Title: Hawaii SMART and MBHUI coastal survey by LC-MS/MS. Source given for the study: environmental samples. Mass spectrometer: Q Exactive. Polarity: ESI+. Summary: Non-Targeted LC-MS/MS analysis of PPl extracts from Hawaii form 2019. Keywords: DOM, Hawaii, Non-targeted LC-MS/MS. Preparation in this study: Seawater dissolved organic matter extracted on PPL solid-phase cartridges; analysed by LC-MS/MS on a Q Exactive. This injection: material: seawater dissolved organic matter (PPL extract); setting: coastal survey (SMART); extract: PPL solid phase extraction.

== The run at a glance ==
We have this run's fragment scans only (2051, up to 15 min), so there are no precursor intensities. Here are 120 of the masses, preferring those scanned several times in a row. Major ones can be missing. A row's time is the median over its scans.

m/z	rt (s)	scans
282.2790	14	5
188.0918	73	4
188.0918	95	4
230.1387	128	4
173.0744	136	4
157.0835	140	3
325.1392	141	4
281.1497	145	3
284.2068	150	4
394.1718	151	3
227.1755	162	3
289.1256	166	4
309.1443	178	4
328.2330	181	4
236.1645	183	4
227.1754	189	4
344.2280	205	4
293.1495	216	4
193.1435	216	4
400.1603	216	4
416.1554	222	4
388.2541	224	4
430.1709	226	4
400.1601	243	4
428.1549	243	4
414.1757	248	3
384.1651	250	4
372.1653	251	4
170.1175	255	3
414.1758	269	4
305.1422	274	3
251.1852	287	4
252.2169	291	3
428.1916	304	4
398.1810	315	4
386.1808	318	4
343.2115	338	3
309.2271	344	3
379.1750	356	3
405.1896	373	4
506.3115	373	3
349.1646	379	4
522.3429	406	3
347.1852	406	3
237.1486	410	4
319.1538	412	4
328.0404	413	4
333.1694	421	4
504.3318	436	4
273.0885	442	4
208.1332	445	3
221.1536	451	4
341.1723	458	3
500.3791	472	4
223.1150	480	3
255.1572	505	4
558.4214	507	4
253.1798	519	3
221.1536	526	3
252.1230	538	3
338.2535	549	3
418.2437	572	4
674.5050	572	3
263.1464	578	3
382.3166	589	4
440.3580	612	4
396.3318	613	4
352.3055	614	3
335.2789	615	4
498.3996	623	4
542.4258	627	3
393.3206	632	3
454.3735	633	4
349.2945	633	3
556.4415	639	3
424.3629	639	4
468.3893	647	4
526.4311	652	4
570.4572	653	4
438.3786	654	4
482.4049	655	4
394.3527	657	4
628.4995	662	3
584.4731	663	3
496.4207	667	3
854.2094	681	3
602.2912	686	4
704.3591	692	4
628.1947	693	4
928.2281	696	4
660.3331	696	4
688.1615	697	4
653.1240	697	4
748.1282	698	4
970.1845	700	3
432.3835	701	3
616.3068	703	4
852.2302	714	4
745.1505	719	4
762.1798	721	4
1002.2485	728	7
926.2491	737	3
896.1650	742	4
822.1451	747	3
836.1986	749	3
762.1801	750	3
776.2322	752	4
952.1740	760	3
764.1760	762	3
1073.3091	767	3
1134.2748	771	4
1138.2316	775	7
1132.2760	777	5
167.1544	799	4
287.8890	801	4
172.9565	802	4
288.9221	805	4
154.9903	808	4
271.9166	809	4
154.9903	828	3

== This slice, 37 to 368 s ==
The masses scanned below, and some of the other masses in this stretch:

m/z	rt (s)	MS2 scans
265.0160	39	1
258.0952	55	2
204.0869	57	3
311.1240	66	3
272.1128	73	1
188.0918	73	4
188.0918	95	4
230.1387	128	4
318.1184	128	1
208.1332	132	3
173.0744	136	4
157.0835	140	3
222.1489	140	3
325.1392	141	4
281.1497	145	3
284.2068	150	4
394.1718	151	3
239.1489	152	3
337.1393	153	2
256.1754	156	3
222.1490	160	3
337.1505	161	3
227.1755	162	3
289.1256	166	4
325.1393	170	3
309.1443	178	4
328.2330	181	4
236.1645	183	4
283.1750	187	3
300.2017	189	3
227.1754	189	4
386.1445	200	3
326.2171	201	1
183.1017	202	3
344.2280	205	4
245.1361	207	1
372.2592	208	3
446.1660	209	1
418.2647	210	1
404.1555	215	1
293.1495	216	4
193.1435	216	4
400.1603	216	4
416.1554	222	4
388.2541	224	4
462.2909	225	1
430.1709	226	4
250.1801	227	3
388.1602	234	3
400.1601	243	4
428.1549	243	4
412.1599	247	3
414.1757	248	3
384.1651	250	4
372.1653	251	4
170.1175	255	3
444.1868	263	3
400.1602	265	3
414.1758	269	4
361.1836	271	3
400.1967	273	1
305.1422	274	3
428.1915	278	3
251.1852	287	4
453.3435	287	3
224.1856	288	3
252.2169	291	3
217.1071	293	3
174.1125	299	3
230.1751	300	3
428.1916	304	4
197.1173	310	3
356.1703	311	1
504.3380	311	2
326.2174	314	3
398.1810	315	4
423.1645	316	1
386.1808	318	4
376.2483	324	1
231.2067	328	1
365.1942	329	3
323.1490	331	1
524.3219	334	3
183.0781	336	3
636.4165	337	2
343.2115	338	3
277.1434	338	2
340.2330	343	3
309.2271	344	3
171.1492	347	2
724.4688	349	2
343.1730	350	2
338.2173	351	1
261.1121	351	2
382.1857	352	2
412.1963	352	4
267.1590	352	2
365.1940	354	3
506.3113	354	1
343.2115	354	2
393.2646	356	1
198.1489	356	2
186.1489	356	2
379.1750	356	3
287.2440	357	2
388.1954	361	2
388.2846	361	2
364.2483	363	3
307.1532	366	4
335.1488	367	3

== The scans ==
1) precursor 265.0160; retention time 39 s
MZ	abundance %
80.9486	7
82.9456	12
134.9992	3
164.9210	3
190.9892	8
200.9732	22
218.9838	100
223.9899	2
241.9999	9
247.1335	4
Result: Reads as metal adduct ion.

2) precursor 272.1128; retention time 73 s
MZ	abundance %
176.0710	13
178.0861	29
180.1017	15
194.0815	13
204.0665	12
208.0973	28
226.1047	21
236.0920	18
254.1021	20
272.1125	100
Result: Likely formula C12H17NO6 ([M+H]+, ion C12H18NO6+).
Peaks:
- m/z 272.1125 precursor
- m/z 236.0920 C12H14NO4+ loss of 2 H2O
- m/z 208.0973 C11H14NO3+ loss of CH2O2 + H2O
- m/z 204.0665 C11H10NO3+
- m/z 194.0815 C10H12NO3+ loss of C2H6O3
- m/z 180.1017 C10H14NO2+ loss of C2H4O4
- m/z 178.0861 C10H12NO2+ loss of C2H6O4
- m/z 176.0710 C10H10NO2+

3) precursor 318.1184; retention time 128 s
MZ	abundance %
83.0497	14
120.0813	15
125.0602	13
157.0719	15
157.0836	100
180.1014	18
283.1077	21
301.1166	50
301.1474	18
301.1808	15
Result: Fragments with one fitting formula: 125.0602 C7H9O2+, 120.0813 C8H10N+, 83.0497 C5H7O+. No formula scored well. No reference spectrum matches.

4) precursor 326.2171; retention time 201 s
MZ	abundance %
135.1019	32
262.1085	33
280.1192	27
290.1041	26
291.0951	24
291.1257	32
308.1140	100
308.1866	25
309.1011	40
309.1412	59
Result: Ion formula C14H32NO7+; adduct and structure open. Another ion of the same compound would help confirm this.

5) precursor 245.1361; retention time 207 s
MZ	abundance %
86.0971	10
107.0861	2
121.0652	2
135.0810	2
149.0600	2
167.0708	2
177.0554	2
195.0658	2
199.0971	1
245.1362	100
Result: Fragments with one fitting formula: 107.0861 C8H11+, 86.0971 C5H12N+. Often a marker: 86.0971 (leucine or isoleucine immonium); isomers are possible. No formula scored well. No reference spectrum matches.

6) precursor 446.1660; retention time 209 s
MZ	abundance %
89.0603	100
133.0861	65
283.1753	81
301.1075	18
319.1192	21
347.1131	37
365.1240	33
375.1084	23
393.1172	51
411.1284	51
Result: Likely formula C19H24O11 ([M+NH4]+, ion C19H28NO11+).
Peaks:
- m/z 375.1084 C19H19O8+
- m/z 365.1240 C18H21O8+
- m/z 347.1131 C18H19O7+
- m/z 319.1192 C17H19O6+
- m/z 301.1075 C17H17O5+
- m/z 133.0861 C6H13O3+
- m/z 89.0603 C4H9O2+

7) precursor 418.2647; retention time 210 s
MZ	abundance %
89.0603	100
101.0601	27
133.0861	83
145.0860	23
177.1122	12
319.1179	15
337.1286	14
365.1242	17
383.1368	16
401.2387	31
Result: Likely formula C17H36O10 ([M+NH4]+, ion C17H40NO10+).
Peaks:
- m/z 401.2387 C17H37O10+ loss of NH3
- m/z 177.1122 C8H17O4+
- m/z 145.0860 C7H13O3+
- m/z 133.0861 C6H13O3+
- m/z 101.0601 C5H9O2+
- m/z 89.0603 C4H9O2+

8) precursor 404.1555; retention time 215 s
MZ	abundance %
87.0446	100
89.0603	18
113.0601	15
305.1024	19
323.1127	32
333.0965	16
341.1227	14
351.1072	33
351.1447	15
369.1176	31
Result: Likely formula C17H22O10 ([M+NH4]+, ion C17H26NO10+).
Peaks:
- m/z 323.1127 C16H19O7+
- m/z 305.1024 C16H17O6+
- m/z 113.0601 C6H9O2+
- m/z 89.0603 C4H9O2+
- m/z 87.0446 C4H7O2+

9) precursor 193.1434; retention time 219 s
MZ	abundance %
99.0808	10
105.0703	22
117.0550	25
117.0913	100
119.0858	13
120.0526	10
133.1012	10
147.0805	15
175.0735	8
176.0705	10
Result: Likely formula C9H20O4 ([M+H]+, ion C9H21O4+).
Peaks:
- m/z 117.0913 C6H13O2+ loss of C3H8O2
- m/z 105.0703 C8H9+
- m/z 99.0808 C6H11O+

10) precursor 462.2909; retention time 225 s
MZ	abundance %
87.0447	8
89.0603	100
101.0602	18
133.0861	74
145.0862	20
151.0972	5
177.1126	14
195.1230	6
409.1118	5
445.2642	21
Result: Likely formula C19H40O11 ([M+NH4]+, ion C19H44NO11+).
Peaks:
- m/z 445.2642 C19H41O11+ loss of NH3
- m/z 195.1230 C8H19O5+
- m/z 177.1126 C8H17O4+
- m/z 151.0972 C6H15O4+
- m/z 145.0862 C7H13O3+
- m/z 133.0861 C6H13O3+
- m/z 101.0602 C5H9O2+
- m/z 89.0603 C4H9O2+
- m/z 87.0447 C4H7O2+

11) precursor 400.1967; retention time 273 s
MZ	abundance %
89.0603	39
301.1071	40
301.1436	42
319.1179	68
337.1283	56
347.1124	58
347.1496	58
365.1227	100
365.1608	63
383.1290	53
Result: Likely formula C19H26O8 ([M+NH4]+, ion C19H30NO8+).
Peaks:
- m/z 365.1608 C19H25O7+ loss of H2O + NH3
- m/z 347.1496 C19H23O6+ loss of 2 H2O + NH3
- m/z 337.1283 C17H21O7+
- m/z 319.1179 C17H19O6+
- m/z 301.1436 C18H21O4+
- m/z 301.1071 C17H17O5+
- m/z 89.0603 C4H9O2+

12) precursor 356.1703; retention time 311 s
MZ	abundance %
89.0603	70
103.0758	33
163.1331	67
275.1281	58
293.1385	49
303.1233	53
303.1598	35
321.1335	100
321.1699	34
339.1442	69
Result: Ion formula C17H26NO7+; adduct and structure open.
Peaks:
- m/z 339.1442 C17H23O7+ loss of NH3
- m/z 321.1335 C17H21O6+ loss of H2O + NH3
- m/z 303.1233 C17H19O5+ loss of 2 H2O + NH3
- m/z 293.1385 C16H21O5+ loss of CH5NO2
- m/z 275.1281 C16H19O4+
- m/z 163.1331 C8H19O3+ loss of C9H7NO4
- m/z 103.0758 C5H11O2+
- m/z 89.0603 C4H9O2+

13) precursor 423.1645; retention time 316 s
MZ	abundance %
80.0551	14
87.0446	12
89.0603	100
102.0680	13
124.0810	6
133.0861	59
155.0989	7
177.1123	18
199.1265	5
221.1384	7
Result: Tentative composition C21H27O9+.
Peaks:
- m/z 221.1384 C10H21O5+
- m/z 177.1123 C8H17O4+
- m/z 133.0861 C6H13O3+
- m/z 89.0603 C4H9O2+
- m/z 87.0446 C4H7O2+

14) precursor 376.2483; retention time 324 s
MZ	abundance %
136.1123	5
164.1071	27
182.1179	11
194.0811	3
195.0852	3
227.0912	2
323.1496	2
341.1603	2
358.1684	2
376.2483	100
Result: Likely formula C22H33NO4 ([M+H]+, ion C22H34NO4+).
Peaks:
- m/z 376.2483 precursor
- m/z 194.0811 C10H12NO3+ loss of C12H22O
- m/z 182.1179 C10H16NO2+ loss of C12H18O2
- m/z 164.1071 C10H14NO+
- m/z 136.1123 C9H14N+

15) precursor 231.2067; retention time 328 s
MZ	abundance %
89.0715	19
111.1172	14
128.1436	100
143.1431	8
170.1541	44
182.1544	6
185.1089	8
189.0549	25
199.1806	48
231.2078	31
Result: Likely formula C12H26N2O2 ([M+H]+, ion C12H27N2O2+).
Peaks:
- m/z 231.2078 precursor
- m/z 199.1806 C11H23N2O+ loss of CH4O
- m/z 182.1544 C11H20NO+
- m/z 170.1541 C10H20NO+ loss of C2H7NO
- m/z 143.1431 C9H19O+ loss of C3H8N2O
- m/z 128.1436 C8H18N+ loss of C4H9NO2
- m/z 111.1172 C8H15+ loss of C4H12N2O2
- m/z 89.0715 C3H9N2O+ loss of C9H18O

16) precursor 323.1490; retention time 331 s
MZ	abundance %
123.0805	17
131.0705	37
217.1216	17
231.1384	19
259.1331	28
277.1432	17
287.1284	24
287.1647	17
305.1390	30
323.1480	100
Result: Ion formula C17H23O6+; adduct and structure open.
Peaks:
- m/z 323.1480 precursor
- m/z 305.1390 C17H21O5+ loss of H2O
- m/z 287.1284 C17H19O4+ loss of 2 H2O
- m/z 259.1331 C16H19O3+ loss of CH2O2 + H2O
- m/z 231.1384 C15H19O2+ loss of C2H4O4
- m/z 131.0705 C6H11O3+ loss of C11H12O3
- m/z 123.0805 C8H11O+

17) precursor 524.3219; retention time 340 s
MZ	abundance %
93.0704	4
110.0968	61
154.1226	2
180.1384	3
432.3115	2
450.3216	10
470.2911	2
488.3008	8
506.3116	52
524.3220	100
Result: Ion formula C28H46NO8+; adduct and structure open.
Peaks:
- m/z 524.3220 precursor
- m/z 506.3116 C28H44NO7+ loss of H2O
- m/z 488.3008 C28H42NO6+ loss of 2 H2O
- m/z 450.3216 C26H44NO5+ loss of C2H2O3
- m/z 180.1384 C11H18NO+
- m/z 154.1226 C9H16NO+
- m/z 110.0968 C7H12N+
- m/z 93.0704 C7H9+

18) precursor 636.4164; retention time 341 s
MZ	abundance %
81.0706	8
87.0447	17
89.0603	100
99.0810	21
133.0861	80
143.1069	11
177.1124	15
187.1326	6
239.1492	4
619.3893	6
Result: Likely formula C28H58O14 ([M+NH4]+, ion C28H62NO14+).
Peaks:
- m/z 187.1326 C10H19O3+
- m/z 177.1124 C8H17O4+
- m/z 143.1069 C8H15O2+
- m/z 133.0861 C6H13O3+
- m/z 99.0810 C6H11O+
- m/z 89.0603 C4H9O2+
- m/z 87.0447 C4H7O2+
- m/z 81.0706 C6H9+

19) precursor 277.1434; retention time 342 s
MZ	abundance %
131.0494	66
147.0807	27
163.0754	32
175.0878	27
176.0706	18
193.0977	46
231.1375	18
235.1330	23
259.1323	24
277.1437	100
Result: Ion formula C16H21O4+; adduct and structure open.
Peaks:
- m/z 277.1437 precursor
- m/z 235.1330 C14H19O3+ loss of C2H2O
- m/z 163.0754 C10H11O2+ loss of C6H10O2
- m/z 147.0807 C10H11O+ loss of C6H10O3
- m/z 131.0494 C9H7O+ loss of C7H14O3

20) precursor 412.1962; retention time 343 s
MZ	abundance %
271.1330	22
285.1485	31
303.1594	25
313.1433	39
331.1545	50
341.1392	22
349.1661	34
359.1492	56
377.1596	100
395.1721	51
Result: Likely formula C20H26O8 ([M+NH4]+, ion C20H30NO8+).
Peaks:
- m/z 395.1721 C20H27O8+ loss of NH3
- m/z 377.1596 C20H25O7+ loss of H2O + NH3
- m/z 359.1492 C20H23O6+ loss of 2 H2O + NH3
- m/z 349.1661 C19H25O6+ loss of CH5NO2
- m/z 341.1392 C20H21O5+
- m/z 331.1545 C19H23O5+
- m/z 303.1594 C18H23O4+ loss of C2H7NO4
- m/z 285.1485 C18H21O3+
- m/z 271.1330 C17H19O3+

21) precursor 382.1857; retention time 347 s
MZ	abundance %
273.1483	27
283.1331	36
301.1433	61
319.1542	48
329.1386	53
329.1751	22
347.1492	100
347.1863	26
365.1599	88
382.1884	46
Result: Likely formula C19H24O7 ([M+NH4]+, ion C19H28NO7+).
Peaks:
- m/z 382.1884 precursor
- m/z 365.1599 C19H25O7+ loss of NH3
- m/z 347.1492 C19H23O6+ loss of H2O + NH3
- m/z 329.1386 C19H21O5+ loss of 2 H2O + NH3
- m/z 319.1542 C18H23O5+ loss of CH5NO2
- m/z 283.1331 C18H19O3+

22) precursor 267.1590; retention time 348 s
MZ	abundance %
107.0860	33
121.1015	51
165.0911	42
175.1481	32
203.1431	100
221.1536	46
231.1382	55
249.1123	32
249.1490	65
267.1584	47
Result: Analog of parthenolide (C=C1C(=O)OC2C1CCC(C)=CCCC1(C)OC21); mass difference +18.0106, +H2O. That gives C15H23O4+. The link is tentative.
Peaks:
- m/z 267.1584 precursor
- m/z 249.1490 C15H21O3+ loss of H2O
- m/z 231.1382 C15H19O2+ loss of 2 H2O
- m/z 221.1536 C14H21O2+ loss of CH2O2
- m/z 203.1431 C14H19O+ loss of CH2O2 + H2O
- m/z 175.1481 C13H19+ loss of C2H4O4
- m/z 165.0911 C10H13O2+ loss of C5H10O2
- m/z 121.1015 C9H13+ loss of C6H10O4
- m/z 107.0860 C8H11+ loss of C7H12O4

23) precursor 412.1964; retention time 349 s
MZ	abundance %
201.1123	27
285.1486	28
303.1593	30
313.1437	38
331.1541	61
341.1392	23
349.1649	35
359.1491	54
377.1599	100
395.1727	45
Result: Likely formula C20H26O8 ([M+NH4]+, ion C20H30NO8+).
Peaks:
- m/z 377.1599 C20H25O7+ loss of H2O + NH3
- m/z 359.1491 C20H23O6+ loss of 2 H2O + NH3
- m/z 349.1649 C19H25O6+ loss of CH5NO2
- m/z 341.1392 C20H21O5+
- m/z 331.1541 C19H23O5+
- m/z 313.1437 C19H21O4+
- m/z 303.1593 C18H23O4+ loss of C2H7NO4
- m/z 285.1486 C18H21O3+
- m/z 201.1123 C10H17O4+

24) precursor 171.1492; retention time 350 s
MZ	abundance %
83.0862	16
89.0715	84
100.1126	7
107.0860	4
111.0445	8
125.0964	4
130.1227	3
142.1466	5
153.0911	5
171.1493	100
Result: Likely formula C9H18N2O ([M+H]+, ion C9H19N2O+).
Structure candidates for C9H18N2O [M+H]+, most likely first:
- 2-amino-N-cyclohexylpropanamide, CC(N)C(=O)NC1CCCCC1 0.09
- 3-amino-N-cyclohexylpropanamide, NCCC(=O)NC1CCCCC1 0.05
- 3-(cyclohexylamino)propanamide, NC(=O)CCNC1CCCCC1 0.04
- not listed 0.82
Peaks:
- m/z 171.1493 precursor
- m/z 125.0964 C8H13O+ loss of CH6N2
- m/z 107.0860 C8H11+
- m/z 100.1126 C6H14N+ loss of C3H5NO
- m/z 89.0715 C3H9N2O+ loss of C6H10
- m/z 83.0862 C6H11+ loss of C3H8N2O

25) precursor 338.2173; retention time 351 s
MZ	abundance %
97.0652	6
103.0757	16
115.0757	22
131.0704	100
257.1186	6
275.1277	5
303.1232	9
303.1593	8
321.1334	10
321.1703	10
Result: Likely formula C15H28O7 ([M+NH4]+, ion C15H32NO7+).
Peaks:
- m/z 131.0704 C6H11O3+
- m/z 115.0757 C6H11O2+
- m/z 103.0757 C5H11O2+
- m/z 97.0652 C6H9O+

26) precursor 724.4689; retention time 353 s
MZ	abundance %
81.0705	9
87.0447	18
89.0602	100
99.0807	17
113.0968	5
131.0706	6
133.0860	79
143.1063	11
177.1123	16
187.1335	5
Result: Tentative composition C32H70NO16+.
Structure candidates for C32H66O16 [M+NH4]+, most likely first:
- OCCOCCOCCOCCOCCOCCOCCOCCCCOCCOCCOCCOCCOCCOCCOCCO (in silico) 0.11
- CCOCCOCCOCCOCCOCCOCCOCCOCCOCCOCCOCCOCCOCCOCCOCCO 0.04
- not listed 0.85
Peaks:
- m/z 187.1335 C10H19O3+
- m/z 177.1123 C8H17O4+
- m/z 143.1063 C8H15O2+
- m/z 133.0860 C6H13O3+
- m/z 131.0706 C6H11O3+
- m/z 113.0968 C7H13O+
- m/z 99.0807 C6H11O+
- m/z 89.0602 C4H9O2+
- m/z 87.0447 C4H7O2+
- m/z 81.0705 C6H9+

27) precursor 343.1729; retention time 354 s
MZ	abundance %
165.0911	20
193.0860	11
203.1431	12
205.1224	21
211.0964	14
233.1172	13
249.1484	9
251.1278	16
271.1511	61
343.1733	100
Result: Elutes with scan 25, and the two masses fit one molecule, C15H28O7, as [M+NH4]+ there and [M+Na]+ here. The ion is then C15H28NaO7+.
Structure candidates for C15H28O7 [M+Na]+, most likely first:
- C=CC(=O)OCCOCCOCCOCCOCCOCC 0.10
- C=CC(=O)OC(C)COCC(COCC(C)O)OCC(C)O 0.04
- not listed 0.86
Peaks:
- m/z 343.1733 precursor
- m/z 251.1278 C14H19O4+
- m/z 249.1484 C15H21O3+
- m/z 233.1172 C14H17O3+
- m/z 205.1224 C13H17O2+
- m/z 203.1431 C14H19O+
- m/z 165.0911 C10H13O2+

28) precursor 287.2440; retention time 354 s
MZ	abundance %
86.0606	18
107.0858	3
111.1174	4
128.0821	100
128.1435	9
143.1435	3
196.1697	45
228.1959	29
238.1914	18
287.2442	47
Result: Likely formula C14H30N4O2 ([M+H]+, ion C14H31N4O2+).
Peaks:
- m/z 287.2442 precursor
- m/z 238.1914 C13H24N3O+
- m/z 228.1959 C13H26NO2+ loss of CH5N3
- m/z 196.1697 C12H22NO+ loss of C2H9N3O
- m/z 128.1435 C8H18N+ loss of C6H13N3O2
- m/z 128.0821 C5H10N3O+ loss of C9H21NO
- m/z 86.0606 C4H8NO+

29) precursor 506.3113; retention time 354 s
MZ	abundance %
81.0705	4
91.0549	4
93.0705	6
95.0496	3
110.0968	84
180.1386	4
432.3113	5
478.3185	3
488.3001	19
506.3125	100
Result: Tentative composition C28H44NO7+.
Peaks:
- m/z 506.3125 precursor
- m/z 432.3113 C26H42NO4+ loss of C2H2O3
- m/z 180.1386 C11H18NO+
- m/z 110.0968 C7H12N+
- m/z 95.0496 C6H7O+
- m/z 93.0705 C7H9+
- m/z 91.0549 C7H7+
- m/z 81.0705 C6H9+

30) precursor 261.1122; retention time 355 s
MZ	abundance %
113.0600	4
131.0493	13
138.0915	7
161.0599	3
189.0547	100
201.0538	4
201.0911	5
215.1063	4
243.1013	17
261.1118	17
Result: Ion formula C15H17O4+; adduct and structure open.
Peaks:
- m/z 261.1118 precursor
- m/z 215.1063 C14H15O2+ loss of CH2O2
- m/z 201.0911 C13H13O2+ loss of C2H4O2
- m/z 189.0547 C11H9O3+ loss of C4H8O
- m/z 131.0493 C9H7O+ loss of C6H10O3

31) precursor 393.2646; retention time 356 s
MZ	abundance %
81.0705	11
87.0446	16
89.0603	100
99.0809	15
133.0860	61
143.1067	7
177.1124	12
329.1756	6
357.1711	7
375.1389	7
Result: Tentative composition C23H37O5+.
Peaks:
- m/z 143.1067 C8H15O2+
- m/z 99.0809 C6H11O+
- m/z 87.0446 C4H7O2+
- m/z 81.0705 C6H9+

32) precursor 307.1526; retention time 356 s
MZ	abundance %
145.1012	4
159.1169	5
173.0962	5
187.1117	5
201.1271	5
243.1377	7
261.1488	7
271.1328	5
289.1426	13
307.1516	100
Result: Neutral losses: H2O to 289.1426, 2 H2O to 271.1328, CH2O2 to 261.1488, CH2O2 + H2O to 243.1377. Fragments with one fitting formula: 159.1169 C12H15+, 145.1012 C11H13+. No formula scored well. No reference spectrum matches.

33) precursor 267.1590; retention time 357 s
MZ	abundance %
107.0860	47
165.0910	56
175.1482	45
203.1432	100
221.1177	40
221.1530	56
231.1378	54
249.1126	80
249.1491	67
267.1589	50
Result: Ion formula C15H23O4+; adduct and structure open.
Peaks:
- m/z 267.1589 precursor
- m/z 249.1491 C15H21O3+ loss of H2O
- m/z 231.1378 C15H19O2+ loss of 2 H2O
- m/z 221.1177 C13H17O3+ loss of C2H6O
- m/z 203.1432 C14H19O+ loss of CH2O2 + H2O
- m/z 175.1482 C13H19+ loss of C2H4O4
- m/z 165.0910 C10H13O2+ loss of C5H10O2
- m/z 107.0860 C8H11+ loss of C7H12O4

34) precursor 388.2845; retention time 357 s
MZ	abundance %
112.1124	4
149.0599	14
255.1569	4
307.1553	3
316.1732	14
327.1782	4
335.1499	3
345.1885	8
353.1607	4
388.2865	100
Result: Tentative composition C24H38NO3+. This spectrum alone may not be enough to confirm it.

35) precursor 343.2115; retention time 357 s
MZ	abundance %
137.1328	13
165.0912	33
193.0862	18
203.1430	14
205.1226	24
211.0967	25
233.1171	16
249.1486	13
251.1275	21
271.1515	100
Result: Likely formula C18H30O6 ([M+H]+, ion C18H31O6+).

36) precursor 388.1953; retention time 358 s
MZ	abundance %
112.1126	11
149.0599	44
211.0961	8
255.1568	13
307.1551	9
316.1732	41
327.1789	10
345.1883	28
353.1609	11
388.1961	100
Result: Fragments with one fitting formula: 112.1126 C7H14N+. No formula scored well. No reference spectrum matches.

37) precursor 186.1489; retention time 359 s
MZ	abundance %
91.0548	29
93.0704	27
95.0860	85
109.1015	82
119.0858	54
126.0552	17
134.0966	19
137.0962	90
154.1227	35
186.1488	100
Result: Ion formula C10H20NO2+; adduct and structure open.
Peaks:
- m/z 186.1488 precursor
- m/z 154.1227 C9H16NO+ loss of CH4O
- m/z 137.0962 C9H13O+
- m/z 134.0966 C9H12N+
- m/z 119.0858 C9H11+
- m/z 109.1015 C8H13+ loss of C2H7NO2
- m/z 95.0860 C7H11+ loss of C3H9NO2
- m/z 93.0704 C7H9+
- m/z 91.0548 C7H7+

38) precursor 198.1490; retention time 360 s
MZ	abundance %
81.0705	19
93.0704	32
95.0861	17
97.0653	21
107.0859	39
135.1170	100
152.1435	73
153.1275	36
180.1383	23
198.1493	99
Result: Ion formula C11H20NO2+; adduct and structure open.
Peaks:
- m/z 198.1493 precursor
- m/z 180.1383 C11H18NO+ loss of H2O
- m/z 153.1275 C10H17O+ loss of CH3NO
- m/z 152.1435 C10H18N+ loss of CH2O2
- m/z 135.1170 C10H15+ loss of CH5NO2
- m/z 107.0859 C8H11+ loss of C3H9NO2
- m/z 97.0653 C6H9O+ loss of C5H11NO
- m/z 95.0861 C7H11+ loss of C4H9NO2
- m/z 93.0704 C7H9+ loss of C4H11NO2
- m/z 81.0705 C6H9+ loss of C5H11NO2

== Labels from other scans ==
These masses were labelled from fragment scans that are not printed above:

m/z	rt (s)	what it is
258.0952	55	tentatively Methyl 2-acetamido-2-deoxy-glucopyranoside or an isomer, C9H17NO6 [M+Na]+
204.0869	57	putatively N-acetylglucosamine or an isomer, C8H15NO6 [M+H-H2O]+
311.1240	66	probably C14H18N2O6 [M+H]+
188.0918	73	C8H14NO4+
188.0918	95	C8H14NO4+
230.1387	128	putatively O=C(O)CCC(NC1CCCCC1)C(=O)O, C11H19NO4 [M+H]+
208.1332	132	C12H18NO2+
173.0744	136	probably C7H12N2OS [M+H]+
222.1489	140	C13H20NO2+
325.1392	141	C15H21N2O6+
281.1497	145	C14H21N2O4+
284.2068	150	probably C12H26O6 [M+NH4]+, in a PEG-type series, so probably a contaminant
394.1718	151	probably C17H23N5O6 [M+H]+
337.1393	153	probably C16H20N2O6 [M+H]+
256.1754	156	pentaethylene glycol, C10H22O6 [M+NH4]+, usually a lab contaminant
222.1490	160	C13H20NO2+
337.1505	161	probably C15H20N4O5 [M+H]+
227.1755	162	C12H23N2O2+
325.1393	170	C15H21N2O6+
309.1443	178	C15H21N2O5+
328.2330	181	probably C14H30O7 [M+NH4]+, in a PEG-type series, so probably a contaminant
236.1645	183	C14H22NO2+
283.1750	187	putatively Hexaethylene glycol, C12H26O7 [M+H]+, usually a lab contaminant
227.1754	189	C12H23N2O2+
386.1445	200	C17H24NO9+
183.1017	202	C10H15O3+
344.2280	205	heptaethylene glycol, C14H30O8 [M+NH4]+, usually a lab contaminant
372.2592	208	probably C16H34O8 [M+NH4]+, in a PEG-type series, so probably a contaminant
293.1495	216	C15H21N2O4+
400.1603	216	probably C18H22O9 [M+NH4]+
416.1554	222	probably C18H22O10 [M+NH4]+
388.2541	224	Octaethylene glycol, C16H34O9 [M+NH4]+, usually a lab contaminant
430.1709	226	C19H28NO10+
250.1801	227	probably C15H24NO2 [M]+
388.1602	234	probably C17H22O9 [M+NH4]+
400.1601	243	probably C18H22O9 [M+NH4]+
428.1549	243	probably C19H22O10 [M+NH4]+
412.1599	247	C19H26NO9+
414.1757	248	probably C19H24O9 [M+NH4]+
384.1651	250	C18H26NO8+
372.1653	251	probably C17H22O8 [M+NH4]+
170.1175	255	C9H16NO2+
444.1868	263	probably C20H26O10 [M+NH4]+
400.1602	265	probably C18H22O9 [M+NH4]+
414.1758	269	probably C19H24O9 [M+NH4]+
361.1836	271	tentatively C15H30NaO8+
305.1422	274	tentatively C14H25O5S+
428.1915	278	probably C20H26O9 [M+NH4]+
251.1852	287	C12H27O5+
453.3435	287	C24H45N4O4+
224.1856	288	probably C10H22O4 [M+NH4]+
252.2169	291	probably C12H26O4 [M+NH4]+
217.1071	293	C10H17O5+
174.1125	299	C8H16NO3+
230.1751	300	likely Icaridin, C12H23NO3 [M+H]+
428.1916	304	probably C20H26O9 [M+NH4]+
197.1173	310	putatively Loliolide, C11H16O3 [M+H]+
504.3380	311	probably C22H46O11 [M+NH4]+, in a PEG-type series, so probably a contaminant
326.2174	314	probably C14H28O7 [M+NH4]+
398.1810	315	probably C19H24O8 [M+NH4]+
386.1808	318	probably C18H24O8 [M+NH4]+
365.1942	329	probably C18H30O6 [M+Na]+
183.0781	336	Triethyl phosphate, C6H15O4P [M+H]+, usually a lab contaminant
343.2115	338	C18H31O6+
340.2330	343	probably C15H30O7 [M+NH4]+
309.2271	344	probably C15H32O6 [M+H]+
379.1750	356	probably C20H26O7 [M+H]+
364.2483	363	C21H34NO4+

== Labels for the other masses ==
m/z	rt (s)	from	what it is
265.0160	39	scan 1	probably a metal adduct ion
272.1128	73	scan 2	probably C12H17NO6 [M+H]+
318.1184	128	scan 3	no label
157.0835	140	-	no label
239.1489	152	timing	probably [M+H]+ of the molecule that gives 256.1754 (pentaethylene glycol), usually a lab contaminant
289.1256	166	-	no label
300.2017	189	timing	probably [M+NH4]+ of the molecule that gives 283.1750 (putatively Hexaethylene glycol), usually a lab contaminant
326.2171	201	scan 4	probably C14H32NO7+
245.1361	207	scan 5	no label
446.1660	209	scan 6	probably C19H24O11 [M+NH4]+
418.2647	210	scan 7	probably C17H36O10 [M+NH4]+, in a PEG-type series, so probably a contaminant
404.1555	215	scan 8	probably C17H22O10 [M+NH4]+
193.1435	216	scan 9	probably C9H20O4 [M+H]+
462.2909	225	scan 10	probably C19H40O11 [M+NH4]+, in a PEG-type series, so probably a contaminant
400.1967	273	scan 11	probably C19H26O8 [M+NH4]+
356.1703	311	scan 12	C17H26NO7+
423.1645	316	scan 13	tentatively C21H27O9+
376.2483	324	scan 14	probably C22H33NO4 [M+H]+
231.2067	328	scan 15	probably C12H26N2O2 [M+H]+
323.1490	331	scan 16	C17H23O6+
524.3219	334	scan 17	C28H46NO8+
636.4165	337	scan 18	probably C28H58O14 [M+NH4]+, in a PEG-type series, so probably a contaminant
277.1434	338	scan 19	C16H21O4+
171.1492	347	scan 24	probably C9H18N2O [M+H]+
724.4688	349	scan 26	tentatively C32H70NO16+, in a PEG-type series, so probably a contaminant
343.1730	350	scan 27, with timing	probably [M+Na]+ of the molecule that gives 338.2173 (C15H28O7)
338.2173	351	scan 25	probably C15H28O7 [M+NH4]+
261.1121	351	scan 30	C15H17O4+
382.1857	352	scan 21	probably C19H24O7 [M+NH4]+
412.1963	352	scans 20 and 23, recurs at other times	probably C20H26O8 [M+NH4]+ (perhaps background, or a peak's tail)
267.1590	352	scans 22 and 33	C15H23O4+
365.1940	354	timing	probably [M+Na]+ of the molecule that gives 343.2115 (C18H30O6)
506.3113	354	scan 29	tentatively C28H44NO7+
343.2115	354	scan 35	probably C18H30O6 [M+H]+
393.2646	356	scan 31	tentatively C23H37O5+, in a PEG-type series, so probably a contaminant
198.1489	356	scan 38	C11H20NO2+
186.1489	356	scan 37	C10H20NO2+
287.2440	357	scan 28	probably C14H30N4O2 [M+H]+
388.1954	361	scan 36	no label
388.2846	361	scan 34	tentatively C24H38NO3+
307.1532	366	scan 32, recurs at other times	no label (perhaps background, or a peak's tail)
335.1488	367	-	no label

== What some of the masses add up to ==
- At 156 s, 2 masses probably come from one molecule, pentaethylene glycol (C10H22O6), usually a lab contaminant: 256.1754 [M+NH4]+ and 239.1489 [M+H]+.
- At 187 s, 2 masses probably come from one molecule, putatively Hexaethylene glycol (C12H26O7), usually a lab contaminant: 283.1750 [M+H]+ and 300.2017 [M+NH4]+.
- At 351 s, 2 masses probably come from one molecule, C15H28O7: 338.2173 [M+NH4]+ and 343.1730 [M+Na]+.
- At 354 s, 2 masses probably come from one molecule, C18H30O6: 343.2115 [M+H]+ and 365.1940 [M+Na]+.